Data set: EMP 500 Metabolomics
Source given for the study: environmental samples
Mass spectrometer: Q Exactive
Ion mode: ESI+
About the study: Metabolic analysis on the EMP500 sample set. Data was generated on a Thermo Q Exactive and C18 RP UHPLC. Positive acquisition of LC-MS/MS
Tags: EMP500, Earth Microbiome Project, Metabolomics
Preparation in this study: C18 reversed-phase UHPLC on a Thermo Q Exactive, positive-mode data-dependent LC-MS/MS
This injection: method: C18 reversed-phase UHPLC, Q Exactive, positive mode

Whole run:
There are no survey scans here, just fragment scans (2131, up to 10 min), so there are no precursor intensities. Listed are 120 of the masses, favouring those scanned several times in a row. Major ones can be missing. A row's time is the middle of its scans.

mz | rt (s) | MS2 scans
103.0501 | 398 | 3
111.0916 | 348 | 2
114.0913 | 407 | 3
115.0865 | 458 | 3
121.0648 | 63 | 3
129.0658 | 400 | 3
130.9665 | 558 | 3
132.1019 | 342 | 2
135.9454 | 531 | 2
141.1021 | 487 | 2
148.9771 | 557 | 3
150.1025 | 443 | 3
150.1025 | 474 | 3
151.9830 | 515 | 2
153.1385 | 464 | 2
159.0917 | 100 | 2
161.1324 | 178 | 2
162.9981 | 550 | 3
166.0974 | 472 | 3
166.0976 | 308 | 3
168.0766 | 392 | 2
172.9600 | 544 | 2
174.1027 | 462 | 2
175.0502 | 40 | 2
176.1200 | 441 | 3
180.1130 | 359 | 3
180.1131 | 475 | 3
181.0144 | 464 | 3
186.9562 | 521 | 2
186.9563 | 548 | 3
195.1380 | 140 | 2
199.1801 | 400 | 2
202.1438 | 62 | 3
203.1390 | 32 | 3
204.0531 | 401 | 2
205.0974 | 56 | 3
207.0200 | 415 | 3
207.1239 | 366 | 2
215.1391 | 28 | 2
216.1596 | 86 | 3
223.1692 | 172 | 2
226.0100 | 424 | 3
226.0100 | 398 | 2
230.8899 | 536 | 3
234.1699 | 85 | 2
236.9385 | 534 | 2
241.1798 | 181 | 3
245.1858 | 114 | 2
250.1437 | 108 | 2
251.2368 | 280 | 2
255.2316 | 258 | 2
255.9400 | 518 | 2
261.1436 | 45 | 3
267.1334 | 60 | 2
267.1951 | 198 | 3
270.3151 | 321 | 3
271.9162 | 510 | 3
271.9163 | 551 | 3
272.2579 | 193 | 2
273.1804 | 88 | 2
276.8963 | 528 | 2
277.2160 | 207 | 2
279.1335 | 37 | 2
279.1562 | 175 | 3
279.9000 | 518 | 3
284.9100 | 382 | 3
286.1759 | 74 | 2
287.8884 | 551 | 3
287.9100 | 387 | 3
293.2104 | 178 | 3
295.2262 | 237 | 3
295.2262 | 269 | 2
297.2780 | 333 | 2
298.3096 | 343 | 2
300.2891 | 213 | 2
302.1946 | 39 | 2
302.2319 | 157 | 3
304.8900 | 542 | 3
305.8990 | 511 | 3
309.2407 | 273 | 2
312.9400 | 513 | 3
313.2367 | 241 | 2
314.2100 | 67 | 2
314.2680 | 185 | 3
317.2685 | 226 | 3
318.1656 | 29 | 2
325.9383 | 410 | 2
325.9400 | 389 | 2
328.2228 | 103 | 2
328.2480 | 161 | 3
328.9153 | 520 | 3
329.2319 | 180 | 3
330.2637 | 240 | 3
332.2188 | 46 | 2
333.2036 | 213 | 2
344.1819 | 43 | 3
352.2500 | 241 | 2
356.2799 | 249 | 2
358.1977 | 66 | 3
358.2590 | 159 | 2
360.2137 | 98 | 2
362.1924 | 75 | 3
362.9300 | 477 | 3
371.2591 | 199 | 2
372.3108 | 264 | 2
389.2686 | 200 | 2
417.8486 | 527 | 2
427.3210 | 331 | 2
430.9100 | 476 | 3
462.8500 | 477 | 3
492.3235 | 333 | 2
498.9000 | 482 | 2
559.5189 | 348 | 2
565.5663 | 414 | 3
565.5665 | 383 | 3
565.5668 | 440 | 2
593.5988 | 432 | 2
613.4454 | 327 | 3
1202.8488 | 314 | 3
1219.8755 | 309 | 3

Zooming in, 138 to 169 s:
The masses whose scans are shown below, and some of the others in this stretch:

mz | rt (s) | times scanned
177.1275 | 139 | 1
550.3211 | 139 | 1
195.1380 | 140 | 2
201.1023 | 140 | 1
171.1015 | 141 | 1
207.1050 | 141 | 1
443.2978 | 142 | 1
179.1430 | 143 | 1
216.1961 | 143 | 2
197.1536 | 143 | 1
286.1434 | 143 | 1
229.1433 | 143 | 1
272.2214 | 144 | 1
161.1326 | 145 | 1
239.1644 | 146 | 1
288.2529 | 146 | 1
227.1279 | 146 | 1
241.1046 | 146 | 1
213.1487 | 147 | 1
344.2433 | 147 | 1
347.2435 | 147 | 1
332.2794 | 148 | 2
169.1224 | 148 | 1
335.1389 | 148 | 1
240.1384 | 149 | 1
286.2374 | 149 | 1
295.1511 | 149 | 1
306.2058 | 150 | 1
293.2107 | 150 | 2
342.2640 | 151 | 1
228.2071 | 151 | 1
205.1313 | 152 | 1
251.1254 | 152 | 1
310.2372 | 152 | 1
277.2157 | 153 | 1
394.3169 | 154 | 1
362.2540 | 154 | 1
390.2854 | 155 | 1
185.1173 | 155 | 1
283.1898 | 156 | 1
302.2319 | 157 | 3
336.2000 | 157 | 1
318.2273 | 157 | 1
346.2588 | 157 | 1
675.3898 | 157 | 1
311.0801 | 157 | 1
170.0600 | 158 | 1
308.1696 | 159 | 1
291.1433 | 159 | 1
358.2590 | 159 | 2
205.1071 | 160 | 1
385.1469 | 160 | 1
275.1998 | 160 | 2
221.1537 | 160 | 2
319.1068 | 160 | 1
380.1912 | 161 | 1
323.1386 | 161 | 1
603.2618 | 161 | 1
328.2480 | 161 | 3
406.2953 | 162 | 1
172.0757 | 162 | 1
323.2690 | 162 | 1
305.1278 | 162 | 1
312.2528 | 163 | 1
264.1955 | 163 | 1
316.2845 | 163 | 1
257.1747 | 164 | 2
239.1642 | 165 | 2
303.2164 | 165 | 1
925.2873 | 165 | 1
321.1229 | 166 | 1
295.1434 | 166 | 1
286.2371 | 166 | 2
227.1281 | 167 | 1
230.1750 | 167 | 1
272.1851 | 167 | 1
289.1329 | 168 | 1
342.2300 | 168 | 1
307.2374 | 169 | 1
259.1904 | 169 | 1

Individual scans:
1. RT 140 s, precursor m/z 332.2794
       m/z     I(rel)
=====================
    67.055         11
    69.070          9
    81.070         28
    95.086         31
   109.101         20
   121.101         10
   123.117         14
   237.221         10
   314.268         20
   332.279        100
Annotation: Ion formula C18H38NO4+; adduct and structure open. Confidence 1.00.
Peak assignments:
  m/z 332.279 C18H38NO4+ precursor
  m/z 314.268 C18H36NO3+
  m/z 237.221 C16H29O+
  m/z 123.117 C9H15+
  m/z 121.101 C9H13+
  m/z 109.101 C8H13+
  m/z 95.086 C7H11+
  m/z 81.070 C6H9+
  m/z 69.070 C5H9+
  m/z 67.055 C5H7+

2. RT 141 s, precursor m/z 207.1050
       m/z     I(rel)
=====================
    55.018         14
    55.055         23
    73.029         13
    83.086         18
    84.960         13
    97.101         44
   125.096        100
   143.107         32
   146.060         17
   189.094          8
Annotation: Likely formula C9H18O3S ([M+H]+, ion C9H19O3S+). Confidence 0.95.
Possible structures for C9H18O3S [M+H]+ (probability):
  C[S+]([O-])CCCCCCCC(=O)O (in silico): 12%
  not listed: 88%
Peak assignments:
  m/z 189.094 C9H17O2S+
  m/z 143.107 C8H15O2+
  m/z 125.096 C8H13O+
  m/z 97.101 C7H13+
  m/z 83.086 C6H11+
  m/z 73.029 C3H5O2+
  m/z 55.055 C4H7+
  m/z 55.018 C3H3O+

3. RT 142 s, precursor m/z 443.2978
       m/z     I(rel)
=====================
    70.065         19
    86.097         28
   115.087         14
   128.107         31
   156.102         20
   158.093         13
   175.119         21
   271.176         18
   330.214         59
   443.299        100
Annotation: Likely formula C20H38N6O5 ([M+H]+, ion C20H39N6O5+). Confidence 0.98.
Peak assignments:
  m/z 443.299 C20H39N6O5+ precursor
  m/z 330.214 C14H28N5O4+
  m/z 271.176 C12H23N4O3+
  m/z 175.119 C6H15N4O2+
  m/z 158.093 C6H12N3O2+
  m/z 156.102 C8H14NO2+
  m/z 128.107 C7H14NO+
  m/z 115.087 C5H11N2O+
  m/z 86.097 C5H12N+
  m/z 70.065 C4H8N+

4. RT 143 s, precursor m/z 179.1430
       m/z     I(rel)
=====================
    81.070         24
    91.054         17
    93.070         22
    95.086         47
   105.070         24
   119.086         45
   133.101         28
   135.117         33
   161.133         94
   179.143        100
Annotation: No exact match. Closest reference: 10-Hydroxydecanoic acid, O=C(O)CCCCCCCCCO ([M+H-2H2O]+ 153.1274), shifted by +26.0157 (+C2H2). That gives C12H19O+. Reads as C2H2 more (two carbons and a double bond). The link is tentative.
Peak assignments:
  m/z 179.143 C12H19O+ precursor
  m/z 161.133 C12H17+
  m/z 135.117 C10H15+
  m/z 133.101 C10H13+
  m/z 119.086 C9H11+
  m/z 105.070 C8H9+
  m/z 95.086 C7H11+
  m/z 93.070 C7H9+
  m/z 91.054 C7H7+
  m/z 81.070 C6H9+

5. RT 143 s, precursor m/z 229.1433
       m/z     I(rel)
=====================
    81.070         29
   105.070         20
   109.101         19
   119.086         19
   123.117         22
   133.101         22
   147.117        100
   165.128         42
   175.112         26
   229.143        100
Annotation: C12H20O4, [M+H]+: FA 12:2;O2 or an isomer (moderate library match). Class: fatty acid.
Peak assignments:
  m/z 229.143 C12H21O4+ precursor
  m/z 175.112 C12H15O+
  m/z 165.128 C11H17O+
  m/z 147.117 C11H15+
  m/z 133.101 C10H13+
  m/z 123.117 C9H15+
  m/z 119.086 C9H11+
  m/z 109.101 C8H13+
  m/z 105.070 C8H9+
  m/z 81.070 C6H9+

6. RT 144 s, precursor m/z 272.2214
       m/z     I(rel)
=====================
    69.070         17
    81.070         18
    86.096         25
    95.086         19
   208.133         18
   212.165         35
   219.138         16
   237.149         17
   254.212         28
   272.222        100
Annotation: Best ion formula, uncertain: C15H30NO3+. Confidence 0.86.
Peak assignments:
  m/z 272.222 C15H30NO3+ precursor
  m/z 254.212 C15H28NO2+
  m/z 212.165 C12H22NO2+
  m/z 95.086 C7H11+
  m/z 86.096 C5H12N+
  m/z 81.070 C6H9+
  m/z 69.070 C5H9+

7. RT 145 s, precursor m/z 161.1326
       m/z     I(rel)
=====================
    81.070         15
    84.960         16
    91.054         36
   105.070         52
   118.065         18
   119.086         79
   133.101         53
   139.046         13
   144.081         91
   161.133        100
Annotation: Ion formula C12H17+; adduct and structure open. Confidence 0.99.
Peak assignments:
  m/z 161.133 C12H17+ precursor
  m/z 133.101 C10H13+
  m/z 119.086 C9H11+
  m/z 105.070 C8H9+
  m/z 91.054 C7H7+
  m/z 81.070 C6H9+

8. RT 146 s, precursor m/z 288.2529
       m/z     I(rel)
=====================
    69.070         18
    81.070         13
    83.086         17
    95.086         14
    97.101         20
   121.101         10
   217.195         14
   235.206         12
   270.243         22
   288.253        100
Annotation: Ion formula C16H34NO3+; adduct and structure open. Confidence 0.98.
Peak assignments:
  m/z 288.253 C16H34NO3+ precursor
  m/z 270.243 C16H32NO2+
  m/z 235.206 C16H27O+
  m/z 217.195 C16H25+
  m/z 121.101 C9H13+
  m/z 97.101 C7H13+
  m/z 95.086 C7H11+
  m/z 83.086 C6H11+
  m/z 81.070 C6H9+
  m/z 69.070 C5H9+

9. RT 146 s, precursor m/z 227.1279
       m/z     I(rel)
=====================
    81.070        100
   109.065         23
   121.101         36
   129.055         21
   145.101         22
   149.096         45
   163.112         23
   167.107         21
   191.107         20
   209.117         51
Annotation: Level 3: related to the [M+H-H2O]+ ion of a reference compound, CC(=O)CCCCC(=O)CCCCC(=O)O, with +O (+15.9949 Da). That gives C12H19O4+. Treat the relationship as a lead only.
Peak assignments:
  m/z 209.117 C12H17O3+
  m/z 191.107 C12H15O2+
  m/z 167.107 C10H15O2+
  m/z 163.112 C11H15O+
  m/z 149.096 C10H13O+
  m/z 129.055 C6H9O3+
  m/z 121.101 C9H13+
  m/z 109.065 C7H9O+
  m/z 81.070 C6H9+

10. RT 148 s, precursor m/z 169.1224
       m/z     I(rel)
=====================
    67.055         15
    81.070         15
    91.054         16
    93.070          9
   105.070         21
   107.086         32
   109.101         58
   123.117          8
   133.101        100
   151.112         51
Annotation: Ion formula C10H17O2+; adduct and structure open. Confidence 1.00. Class: Lactones.
Peak assignments:
  m/z 151.112 C10H15O+
  m/z 133.101 C10H13+
  m/z 123.117 C9H15+
  m/z 109.101 C8H13+
  m/z 107.086 C8H11+
  m/z 105.070 C8H9+
  m/z 93.070 C7H9+
  m/z 91.054 C7H7+
  m/z 81.070 C6H9+
  m/z 67.055 C5H7+

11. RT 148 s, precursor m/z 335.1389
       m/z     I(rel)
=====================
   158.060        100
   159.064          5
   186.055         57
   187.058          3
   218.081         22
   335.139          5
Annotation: Likely formula C20H18N2O3 ([M+H]+, ion C20H19N2O3+). Confidence 0.75.
Peak assignments:
  m/z 335.139 C20H19N2O3+ precursor
  m/z 218.081 C12H12NO3+
  m/z 186.055 C11H8NO2+
  m/z 158.060 C10H8NO+

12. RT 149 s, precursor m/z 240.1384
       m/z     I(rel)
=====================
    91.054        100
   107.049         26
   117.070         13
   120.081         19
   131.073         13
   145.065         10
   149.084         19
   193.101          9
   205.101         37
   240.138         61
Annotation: Likely formula C16H17NO ([M+H]+, ion C16H18NO+). Confidence 0.92.
Possible structures for C16H17NO [M+H]+ (probability):
  3-amino-1,4-diphenylbutan-2-one, NC(Cc1ccccc1)C(=O)Cc1ccccc1: 50%
  not listed: 50%
Peak assignments:
  m/z 240.138 C16H18NO+ precursor
  m/z 205.101 C16H13+
  m/z 193.101 C15H13+
  m/z 149.084 C9H11NO+•
  m/z 145.065 C10H9O+
  m/z 131.073 C9H9N+•
  m/z 120.081 C8H10N+
  m/z 117.070 C9H9+
  m/z 107.049 C7H7O+
  m/z 91.054 C7H7+

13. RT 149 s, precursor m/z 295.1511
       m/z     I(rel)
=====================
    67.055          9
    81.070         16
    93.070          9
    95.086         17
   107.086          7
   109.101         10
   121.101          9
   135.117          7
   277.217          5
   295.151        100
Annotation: Best ion formula, uncertain: C14H24NaO5+. Confidence 0.52.
Peak assignments:
  m/z 295.151 C14H24NaO5+ precursor
  m/z 135.117 C10H15+
  m/z 121.101 C9H13+
  m/z 109.101 C8H13+
  m/z 107.086 C8H11+
  m/z 95.086 C7H11+
  m/z 93.070 C7H9+
  m/z 81.070 C6H9+
  m/z 67.055 C5H7+

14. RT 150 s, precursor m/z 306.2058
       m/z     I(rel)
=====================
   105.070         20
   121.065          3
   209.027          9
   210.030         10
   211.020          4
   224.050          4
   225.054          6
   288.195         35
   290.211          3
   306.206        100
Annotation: Ion formula C18H28NO3+; adduct and structure open. Confidence 0.99.
Peak assignments:
  m/z 306.206 C18H28NO3+ precursor
  m/z 288.195 C18H26NO2+
  m/z 121.065 C8H9O+
  m/z 105.070 C8H9+

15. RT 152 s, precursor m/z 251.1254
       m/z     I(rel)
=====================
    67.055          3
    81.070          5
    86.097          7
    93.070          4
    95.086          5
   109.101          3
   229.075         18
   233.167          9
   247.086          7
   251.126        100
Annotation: By mass alone: 109.101 C8H13+, 95.086 C7H11+, 93.070 C7H9+, 86.097 C5H12N+, 81.070 C6H9+, 67.055 C5H7+. Commonly read as 86.097 (leucine or isoleucine immonium), though other structures fit. No confident formula. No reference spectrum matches.

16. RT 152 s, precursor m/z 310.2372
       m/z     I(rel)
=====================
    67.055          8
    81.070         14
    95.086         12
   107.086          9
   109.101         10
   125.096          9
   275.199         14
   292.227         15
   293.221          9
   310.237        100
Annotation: Ion formula C18H32NO3+; adduct and structure open. Confidence 1.00.
Peak assignments:
  m/z 310.237 C18H32NO3+ precursor
  m/z 292.227 C18H30NO2+
  m/z 275.199 C18H27O2+
  m/z 125.096 C8H13O+
  m/z 109.101 C8H13+
  m/z 107.086 C8H11+
  m/z 95.086 C7H11+
  m/z 81.070 C6H9+
  m/z 67.055 C5H7+

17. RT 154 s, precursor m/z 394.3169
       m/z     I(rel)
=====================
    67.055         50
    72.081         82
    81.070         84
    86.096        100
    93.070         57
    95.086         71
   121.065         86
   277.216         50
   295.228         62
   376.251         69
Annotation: Ranked ion formulas (unconfirmed): C20H44NO6+, score 0.57. Assuming C20H44NO6+: assigned product ions: 295.228 C18H31O3+, 277.216 C18H29O2+, 121.065 C8H9O+, 95.086 C7H11+, 93.070 C7H9+, 81.070 C6H9+, 67.055 C5H7+. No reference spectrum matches.

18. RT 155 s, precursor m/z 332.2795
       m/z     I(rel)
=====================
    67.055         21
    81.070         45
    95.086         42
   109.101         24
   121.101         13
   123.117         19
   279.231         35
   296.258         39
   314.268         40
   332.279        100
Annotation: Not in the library, but it fragments like FA 18:1;O2 offset by +17.0265 = +H3N. That gives C18H38NO4+. The link is tentative.
Peak assignments:
  m/z 332.279 C18H38NO4+ precursor
  m/z 296.258 C18H34NO2+
  m/z 279.231 C18H31O2+
  m/z 123.117 C9H15+
  m/z 121.101 C9H13+
  m/z 109.101 C8H13+
  m/z 95.086 C7H11+
  m/z 81.070 C6H9+
  m/z 67.055 C5H7+

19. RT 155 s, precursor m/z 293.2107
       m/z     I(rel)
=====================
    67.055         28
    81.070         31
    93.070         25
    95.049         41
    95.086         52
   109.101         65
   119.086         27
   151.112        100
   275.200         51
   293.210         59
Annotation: Ion formula C18H29O3+; adduct and structure open. Confidence 1.00. Class: Fatty Acyls.
Peak assignments:
  m/z 293.210 C18H29O3+ precursor
  m/z 275.200 C18H27O2+
  m/z 151.112 C10H15O+
  m/z 119.086 C9H11+
  m/z 109.101 C8H13+
  m/z 95.086 C7H11+
  m/z 95.049 C6H7O+
  m/z 93.070 C7H9+
  m/z 81.070 C6H9+
  m/z 67.055 C5H7+

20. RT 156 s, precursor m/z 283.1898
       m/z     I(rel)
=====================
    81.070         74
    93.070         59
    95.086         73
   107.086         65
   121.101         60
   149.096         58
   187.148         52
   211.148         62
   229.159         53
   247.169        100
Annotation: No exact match. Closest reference: FA 18:2;O3 ([M+H-H2O]+ 311.2217), shifted by -28.0313 (-C2H4). That gives C16H27O4+. Treat the relationship as a lead only.
Peak assignments:
  m/z 247.169 C16H23O2+
  m/z 229.159 C16H21O+
  m/z 211.148 C16H19+
  m/z 149.096 C10H13O+
  m/z 121.101 C9H13+
  m/z 107.086 C8H11+
  m/z 95.086 C7H11+
  m/z 93.070 C7H9+
  m/z 81.070 C6H9+

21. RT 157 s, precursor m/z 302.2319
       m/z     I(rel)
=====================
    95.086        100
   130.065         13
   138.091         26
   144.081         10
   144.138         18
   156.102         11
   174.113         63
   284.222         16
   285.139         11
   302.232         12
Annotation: Likely formula C16H31NO4 ([M+H]+, ion C16H32NO4+). Confidence 0.81.
Peak assignments:
  m/z 302.232 C16H32NO4+ precursor
  m/z 284.222 C16H30NO3+
  m/z 174.113 C8H16NO3+
  m/z 156.102 C8H14NO2+
  m/z 144.138 C8H18NO+
  m/z 144.081 C10H10N+
  m/z 138.091 C8H12NO+
  m/z 130.065 C9H8N+
  m/z 95.086 C7H11+

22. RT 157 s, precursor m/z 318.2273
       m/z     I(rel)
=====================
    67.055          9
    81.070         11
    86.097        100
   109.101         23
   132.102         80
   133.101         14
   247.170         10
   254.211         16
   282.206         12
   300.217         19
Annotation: Level 3: related to the [M+H]+ ion of 3-hydroxydecanoyl leucine, CCCCCCCC(O)CC(=O)NC(CC(C)C)C(=O)O, with +O (+15.9949 Da). That gives C16H31NO5 ([M+H]+). The scaffold is a hypothesis.
Peak assignments:
  m/z 300.217 C16H30NO4+
  m/z 282.206 C16H28NO3+
  m/z 254.211 C15H28NO2+
  m/z 132.102 C6H14NO2+
  m/z 109.101 C8H13+
  m/z 86.097 C5H12N+
  m/z 81.070 C6H9+
  m/z 67.055 C5H7+

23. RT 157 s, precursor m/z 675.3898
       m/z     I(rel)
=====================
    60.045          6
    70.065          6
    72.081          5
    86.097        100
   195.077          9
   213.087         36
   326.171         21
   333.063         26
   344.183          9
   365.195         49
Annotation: By mass alone: 86.097 C5H12N+, 72.081 C4H10N+, 70.065 C4H8N+, 60.045 C2H6NO+. Commonly read as 86.097 (leucine or isoleucine immonium), though other structures fit. No confident formula. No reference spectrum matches.

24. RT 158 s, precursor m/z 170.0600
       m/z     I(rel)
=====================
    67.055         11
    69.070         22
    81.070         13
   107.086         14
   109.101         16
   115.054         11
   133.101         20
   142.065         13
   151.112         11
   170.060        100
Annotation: Best ion formula, uncertain: C11H8NO+.

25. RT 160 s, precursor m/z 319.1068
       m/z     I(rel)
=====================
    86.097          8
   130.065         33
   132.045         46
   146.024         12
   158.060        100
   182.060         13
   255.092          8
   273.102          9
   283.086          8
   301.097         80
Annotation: Likely formula C19H14N2O3 ([M+H]+, ion C19H15N2O3+). Confidence 0.79.
Peak assignments:
  m/z 301.097 C19H13N2O2+
  m/z 283.086 C19H11N2O+
  m/z 273.102 C18H13N2O+
  m/z 255.092 C18H11N2+
  m/z 182.060 C12H8NO+
  m/z 158.060 C10H8NO+
  m/z 132.045 C8H6NO+
  m/z 130.065 C9H8N+

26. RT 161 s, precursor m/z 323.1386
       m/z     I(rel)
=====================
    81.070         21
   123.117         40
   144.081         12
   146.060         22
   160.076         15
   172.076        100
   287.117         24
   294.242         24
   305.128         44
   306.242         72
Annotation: Likely formula C19H18N2O3 ([M+H]+, ion C19H19N2O3+). Confidence 0.73.
Peak assignments:
  m/z 305.128 C19H17N2O2+
  m/z 287.117 C19H15N2O+
  m/z 172.076 C11H10NO+
  m/z 160.076 C10H10NO+
  m/z 146.060 C9H8NO+
  m/z 144.081 C10H10N+
  m/z 81.070 C6H9+

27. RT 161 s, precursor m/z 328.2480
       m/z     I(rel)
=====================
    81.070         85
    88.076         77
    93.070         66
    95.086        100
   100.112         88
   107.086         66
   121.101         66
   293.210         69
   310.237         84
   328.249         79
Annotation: Ion formula C18H34NO4+; adduct and structure open. Confidence 0.99.
Peak assignments:
  m/z 328.249 C18H34NO4+ precursor
  m/z 310.237 C18H32NO3+
  m/z 293.210 C18H29O3+
  m/z 121.101 C9H13+
  m/z 107.086 C8H11+
  m/z 100.112 C6H14N+
  m/z 95.086 C7H11+
  m/z 93.070 C7H9+
  m/z 88.076 C4H10NO+
  m/z 81.070 C6H9+

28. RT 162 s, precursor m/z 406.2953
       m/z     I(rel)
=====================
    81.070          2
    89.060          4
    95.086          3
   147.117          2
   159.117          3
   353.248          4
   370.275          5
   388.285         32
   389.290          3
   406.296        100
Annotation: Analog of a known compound (COC(=O)CCC(C)C1CCC2C3CC(=O)C4CC(O)CCC4(C)C3CCC12C); mass difference +0.9952, +N -CH. Ion C24H40NO4+, neutral C24H39NO4. The formula is firmer than the structure.
Peak assignments:
  m/z 406.296 C24H40NO4+ precursor
  m/z 388.285 C24H38NO3+
  m/z 370.275 C24H36NO2+
  m/z 159.117 C12H15+
  m/z 147.117 C11H15+
  m/z 95.086 C7H11+
  m/z 81.070 C6H9+

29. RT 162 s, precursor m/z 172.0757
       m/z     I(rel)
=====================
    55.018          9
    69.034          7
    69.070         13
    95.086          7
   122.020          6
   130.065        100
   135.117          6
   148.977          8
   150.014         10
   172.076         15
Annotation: Likely formula C11H9NO ([M+H]+, ion C11H10NO+). Confidence 0.73.
Possible structures for C11H11NO2 [M+H-H2O]+ (probability):
  Indole-3-propionic acid, O=C(O)CCc1c[nH]c2ccccc12: 11%
  not listed: 89%
Peak assignments:
  m/z 172.076 C11H10NO+ precursor
  m/z 130.065 C9H8N+
  m/z 69.034 C4H5O+
  m/z 55.018 C3H3O+

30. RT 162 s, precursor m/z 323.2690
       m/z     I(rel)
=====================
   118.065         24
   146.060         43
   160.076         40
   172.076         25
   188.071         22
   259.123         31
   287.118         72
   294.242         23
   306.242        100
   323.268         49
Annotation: Best ion formula, uncertain: C19H35N2O2+. Confidence 0.55.
Peak assignments:
  m/z 323.268 C19H35N2O2+ precursor
  m/z 306.242 C19H32NO2+
  m/z 294.242 C18H32NO2+
  m/z 160.076 C10H10NO+
  m/z 146.060 C9H8NO+
  m/z 118.065 C8H8N+

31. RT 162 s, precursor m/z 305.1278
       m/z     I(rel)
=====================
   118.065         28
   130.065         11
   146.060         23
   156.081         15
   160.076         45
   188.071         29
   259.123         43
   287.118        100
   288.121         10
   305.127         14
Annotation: Comes out with scan 26, and together they fit one molecule, C19H18N2O3, as [M+H]+ there and [M+H-H2O]+ here. The ion is then C19H17N2O2+.
Possible structures for C19H16N2O2 [M+H]+ (probability):
  3-[3-hydroxy-1-(1H-indol-3-yl)propylidene]-1H-indol-2-one, O=C1Nc2ccccc2C1=C(CCO)c1c[nH]c2ccccc12: 17%
  CC1(O)C(=Cc2c[nH]c3ccccc23)C(=O)Nc2ccccc21: 10%
  not listed: 73%
Peak assignments:
  m/z 305.127 C19H17N2O2+ precursor
  m/z 287.118 C19H15N2O+
  m/z 259.123 C18H15N2+
  m/z 188.071 C11H10NO2+
  m/z 160.076 C10H10NO+
  m/z 156.081 C11H10N+
  m/z 146.060 C9H8NO+
  m/z 130.065 C9H8N+
  m/z 118.065 C8H8N+

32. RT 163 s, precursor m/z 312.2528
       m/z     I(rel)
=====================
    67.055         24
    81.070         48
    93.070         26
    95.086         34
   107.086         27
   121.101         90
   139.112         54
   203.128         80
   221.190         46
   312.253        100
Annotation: Ion formula C18H34NO3+; adduct and structure open. Confidence 0.99.
Peak assignments:
  m/z 312.253 C18H34NO3+ precursor
  m/z 221.190 C15H25O+
  m/z 139.112 C9H15O+
  m/z 121.101 C9H13+
  m/z 107.086 C8H11+
  m/z 95.086 C7H11+
  m/z 93.070 C7H9+
  m/z 81.070 C6H9+
  m/z 67.055 C5H7+

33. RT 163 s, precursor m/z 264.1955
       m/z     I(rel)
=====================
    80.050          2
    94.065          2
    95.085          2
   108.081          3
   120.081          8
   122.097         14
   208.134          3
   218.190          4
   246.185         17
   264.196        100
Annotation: Ion formula C16H26NO2+; adduct and structure open. Confidence 0.99.
Peak assignments:
  m/z 264.196 C16H26NO2+ precursor
  m/z 246.185 C16H24NO+
  m/z 218.190 C15H24N+
  m/z 208.134 C12H18NO2+
  m/z 122.097 C8H12N+
  m/z 120.081 C8H10N+
  m/z 108.081 C7H10N+
  m/z 95.085 C7H11+
  m/z 94.065 C6H8N+
  m/z 80.050 C5H6N+

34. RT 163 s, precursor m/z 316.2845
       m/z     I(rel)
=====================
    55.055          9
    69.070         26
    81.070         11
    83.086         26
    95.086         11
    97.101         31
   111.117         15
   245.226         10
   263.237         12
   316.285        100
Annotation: Ion formula C18H38NO3+; adduct and structure open. Confidence 1.00.
Peak assignments:
  m/z 316.285 C18H38NO3+ precursor
  m/z 263.237 C18H31O+
  m/z 245.226 C18H29+
  m/z 111.117 C8H15+
  m/z 97.101 C7H13+
  m/z 95.086 C7H11+
  m/z 83.086 C6H11+
  m/z 81.070 C6H9+
  m/z 69.070 C5H9+
  m/z 55.055 C4H7+

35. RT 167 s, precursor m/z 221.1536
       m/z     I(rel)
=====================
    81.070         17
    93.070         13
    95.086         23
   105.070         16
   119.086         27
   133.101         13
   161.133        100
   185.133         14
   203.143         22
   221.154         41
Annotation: Ion formula C14H21O2+; adduct and structure open. Confidence 1.00.
Peak assignments:
  m/z 221.154 C14H21O2+ precursor
  m/z 203.143 C14H19O+
  m/z 185.133 C14H17+
  m/z 161.133 C12H17+
  m/z 133.101 C10H13+
  m/z 119.086 C9H11+
  m/z 105.070 C8H9+
  m/z 95.086 C7H11+
  m/z 93.070 C7H9+
  m/z 81.070 C6H9+

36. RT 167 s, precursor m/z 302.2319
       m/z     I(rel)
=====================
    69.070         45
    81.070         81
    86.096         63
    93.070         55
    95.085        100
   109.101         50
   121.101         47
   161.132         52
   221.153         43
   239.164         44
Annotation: Ion formula C16H32NO4+; adduct and structure open. Confidence 1.00.
Peak assignments:
  m/z 239.164 C14H23O3+
  m/z 221.153 C14H21O2+
  m/z 161.132 C12H17+
  m/z 121.101 C9H13+
  m/z 109.101 C8H13+
  m/z 95.085 C7H11+
  m/z 93.070 C7H9+
  m/z 81.070 C6H9+
  m/z 69.070 C5H9+

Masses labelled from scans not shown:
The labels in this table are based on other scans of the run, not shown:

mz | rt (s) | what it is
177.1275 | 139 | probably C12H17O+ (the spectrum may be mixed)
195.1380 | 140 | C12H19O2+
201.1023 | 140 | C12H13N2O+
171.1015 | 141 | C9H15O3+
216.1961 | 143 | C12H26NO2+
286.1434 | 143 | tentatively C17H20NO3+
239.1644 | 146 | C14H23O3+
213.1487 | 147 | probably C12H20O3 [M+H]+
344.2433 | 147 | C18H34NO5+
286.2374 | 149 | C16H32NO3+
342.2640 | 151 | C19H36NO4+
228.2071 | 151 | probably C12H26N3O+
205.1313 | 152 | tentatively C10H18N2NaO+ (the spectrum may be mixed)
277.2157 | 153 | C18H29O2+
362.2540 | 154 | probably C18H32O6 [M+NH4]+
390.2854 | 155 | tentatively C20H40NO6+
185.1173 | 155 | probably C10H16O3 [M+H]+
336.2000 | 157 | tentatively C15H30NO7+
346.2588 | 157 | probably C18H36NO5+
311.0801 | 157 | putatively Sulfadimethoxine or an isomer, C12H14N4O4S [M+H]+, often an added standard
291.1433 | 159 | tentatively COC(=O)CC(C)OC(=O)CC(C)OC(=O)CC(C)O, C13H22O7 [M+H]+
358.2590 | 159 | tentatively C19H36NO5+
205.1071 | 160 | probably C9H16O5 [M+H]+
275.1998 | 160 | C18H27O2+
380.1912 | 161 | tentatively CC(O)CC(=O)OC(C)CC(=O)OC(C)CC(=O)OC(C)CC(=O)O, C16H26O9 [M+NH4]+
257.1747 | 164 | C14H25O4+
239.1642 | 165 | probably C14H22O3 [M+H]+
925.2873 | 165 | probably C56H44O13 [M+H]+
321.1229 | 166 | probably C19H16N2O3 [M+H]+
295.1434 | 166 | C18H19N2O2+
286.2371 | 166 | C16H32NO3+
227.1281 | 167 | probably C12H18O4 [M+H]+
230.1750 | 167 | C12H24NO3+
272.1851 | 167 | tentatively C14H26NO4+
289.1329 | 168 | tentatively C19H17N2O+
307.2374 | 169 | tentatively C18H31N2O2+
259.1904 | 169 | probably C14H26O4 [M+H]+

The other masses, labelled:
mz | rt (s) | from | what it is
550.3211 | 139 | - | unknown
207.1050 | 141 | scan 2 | probably C9H18O3S [M+H]+
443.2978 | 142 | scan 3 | probably C20H38N6O5 [M+H]+
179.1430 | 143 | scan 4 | C12H19O+
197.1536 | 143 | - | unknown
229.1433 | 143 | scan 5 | tentatively FA 12:2;O2 or an isomer, C12H20O4 [M+H]+
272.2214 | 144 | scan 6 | tentatively C15H30NO3+
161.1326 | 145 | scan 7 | C12H17+
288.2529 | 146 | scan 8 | C16H34NO3+
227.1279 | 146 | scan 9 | C12H19O4+
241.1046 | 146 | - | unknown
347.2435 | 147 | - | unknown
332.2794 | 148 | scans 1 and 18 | C18H38NO4+
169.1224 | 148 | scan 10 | C10H17O2+
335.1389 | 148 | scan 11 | probably C20H18N2O3 [M+H]+
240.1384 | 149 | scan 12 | probably C16H17NO [M+H]+
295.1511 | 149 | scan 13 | tentatively C14H24NaO5+
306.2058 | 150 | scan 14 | C18H28NO3+
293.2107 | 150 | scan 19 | C18H29O3+
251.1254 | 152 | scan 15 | unknown
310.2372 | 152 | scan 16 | C18H32NO3+
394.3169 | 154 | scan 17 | unknown
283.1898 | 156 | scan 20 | C16H27O4+
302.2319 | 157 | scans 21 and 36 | probably C16H31NO4 [M+H]+
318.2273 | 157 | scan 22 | probably C16H31NO5 [M+H]+
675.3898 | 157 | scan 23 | unknown
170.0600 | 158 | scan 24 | tentatively C11H8NO+
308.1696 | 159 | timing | probably [M+NH4]+ of the molecule that gives 291.1433 (tentatively COC(=O)CC(C)OC(=O)CC(C)OC(=O)CC(C)O)
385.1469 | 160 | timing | probably [M+Na]+ of the molecule that gives 380.1912 (C16H26O9)
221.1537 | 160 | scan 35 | C14H21O2+
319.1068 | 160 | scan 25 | probably C19H14N2O3 [M+H]+
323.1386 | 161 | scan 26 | probably C19H18N2O3 [M+H]+
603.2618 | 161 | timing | probably [2M+Na]+ of the molecule that gives 291.1433 (tentatively COC(=O)CC(C)OC(=O)CC(C)OC(=O)CC(C)O)
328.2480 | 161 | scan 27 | C18H34NO4+
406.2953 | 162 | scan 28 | C24H40NO4+
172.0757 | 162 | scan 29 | probably C11H9NO [M+H]+
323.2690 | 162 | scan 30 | tentatively C19H35N2O2+
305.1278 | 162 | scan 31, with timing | probably [M+H-H2O]+ of the molecule that gives 323.1386 (C19H18N2O3)
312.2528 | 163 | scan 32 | C18H34NO3+
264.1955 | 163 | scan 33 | C16H26NO2+
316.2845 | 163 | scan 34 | C18H38NO3+
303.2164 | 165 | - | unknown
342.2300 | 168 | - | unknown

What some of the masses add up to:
- At 159 s, 3 masses probably come from one molecule, tentatively COC(=O)CC(C)OC(=O)CC(C)OC(=O)CC(C)O (C13H22O7): 291.1433 [M+H]+, 308.1696 [M+NH4]+ and 603.2618 [2M+Na]+.
- At 161 s, 2 masses probably come from one molecule, tentatively CC(O)CC(=O)OC(C)CC(=O)OC(C)CC(=O)OC(C)CC(=O)O (C16H26O9): 380.1912 [M+NH4]+ and 385.1469 [M+Na]+.
- At 161 s, 2 masses probably come from one molecule, C19H18N2O3: 323.1386 [M+H]+ and 305.1278 [M+H-H2O]+.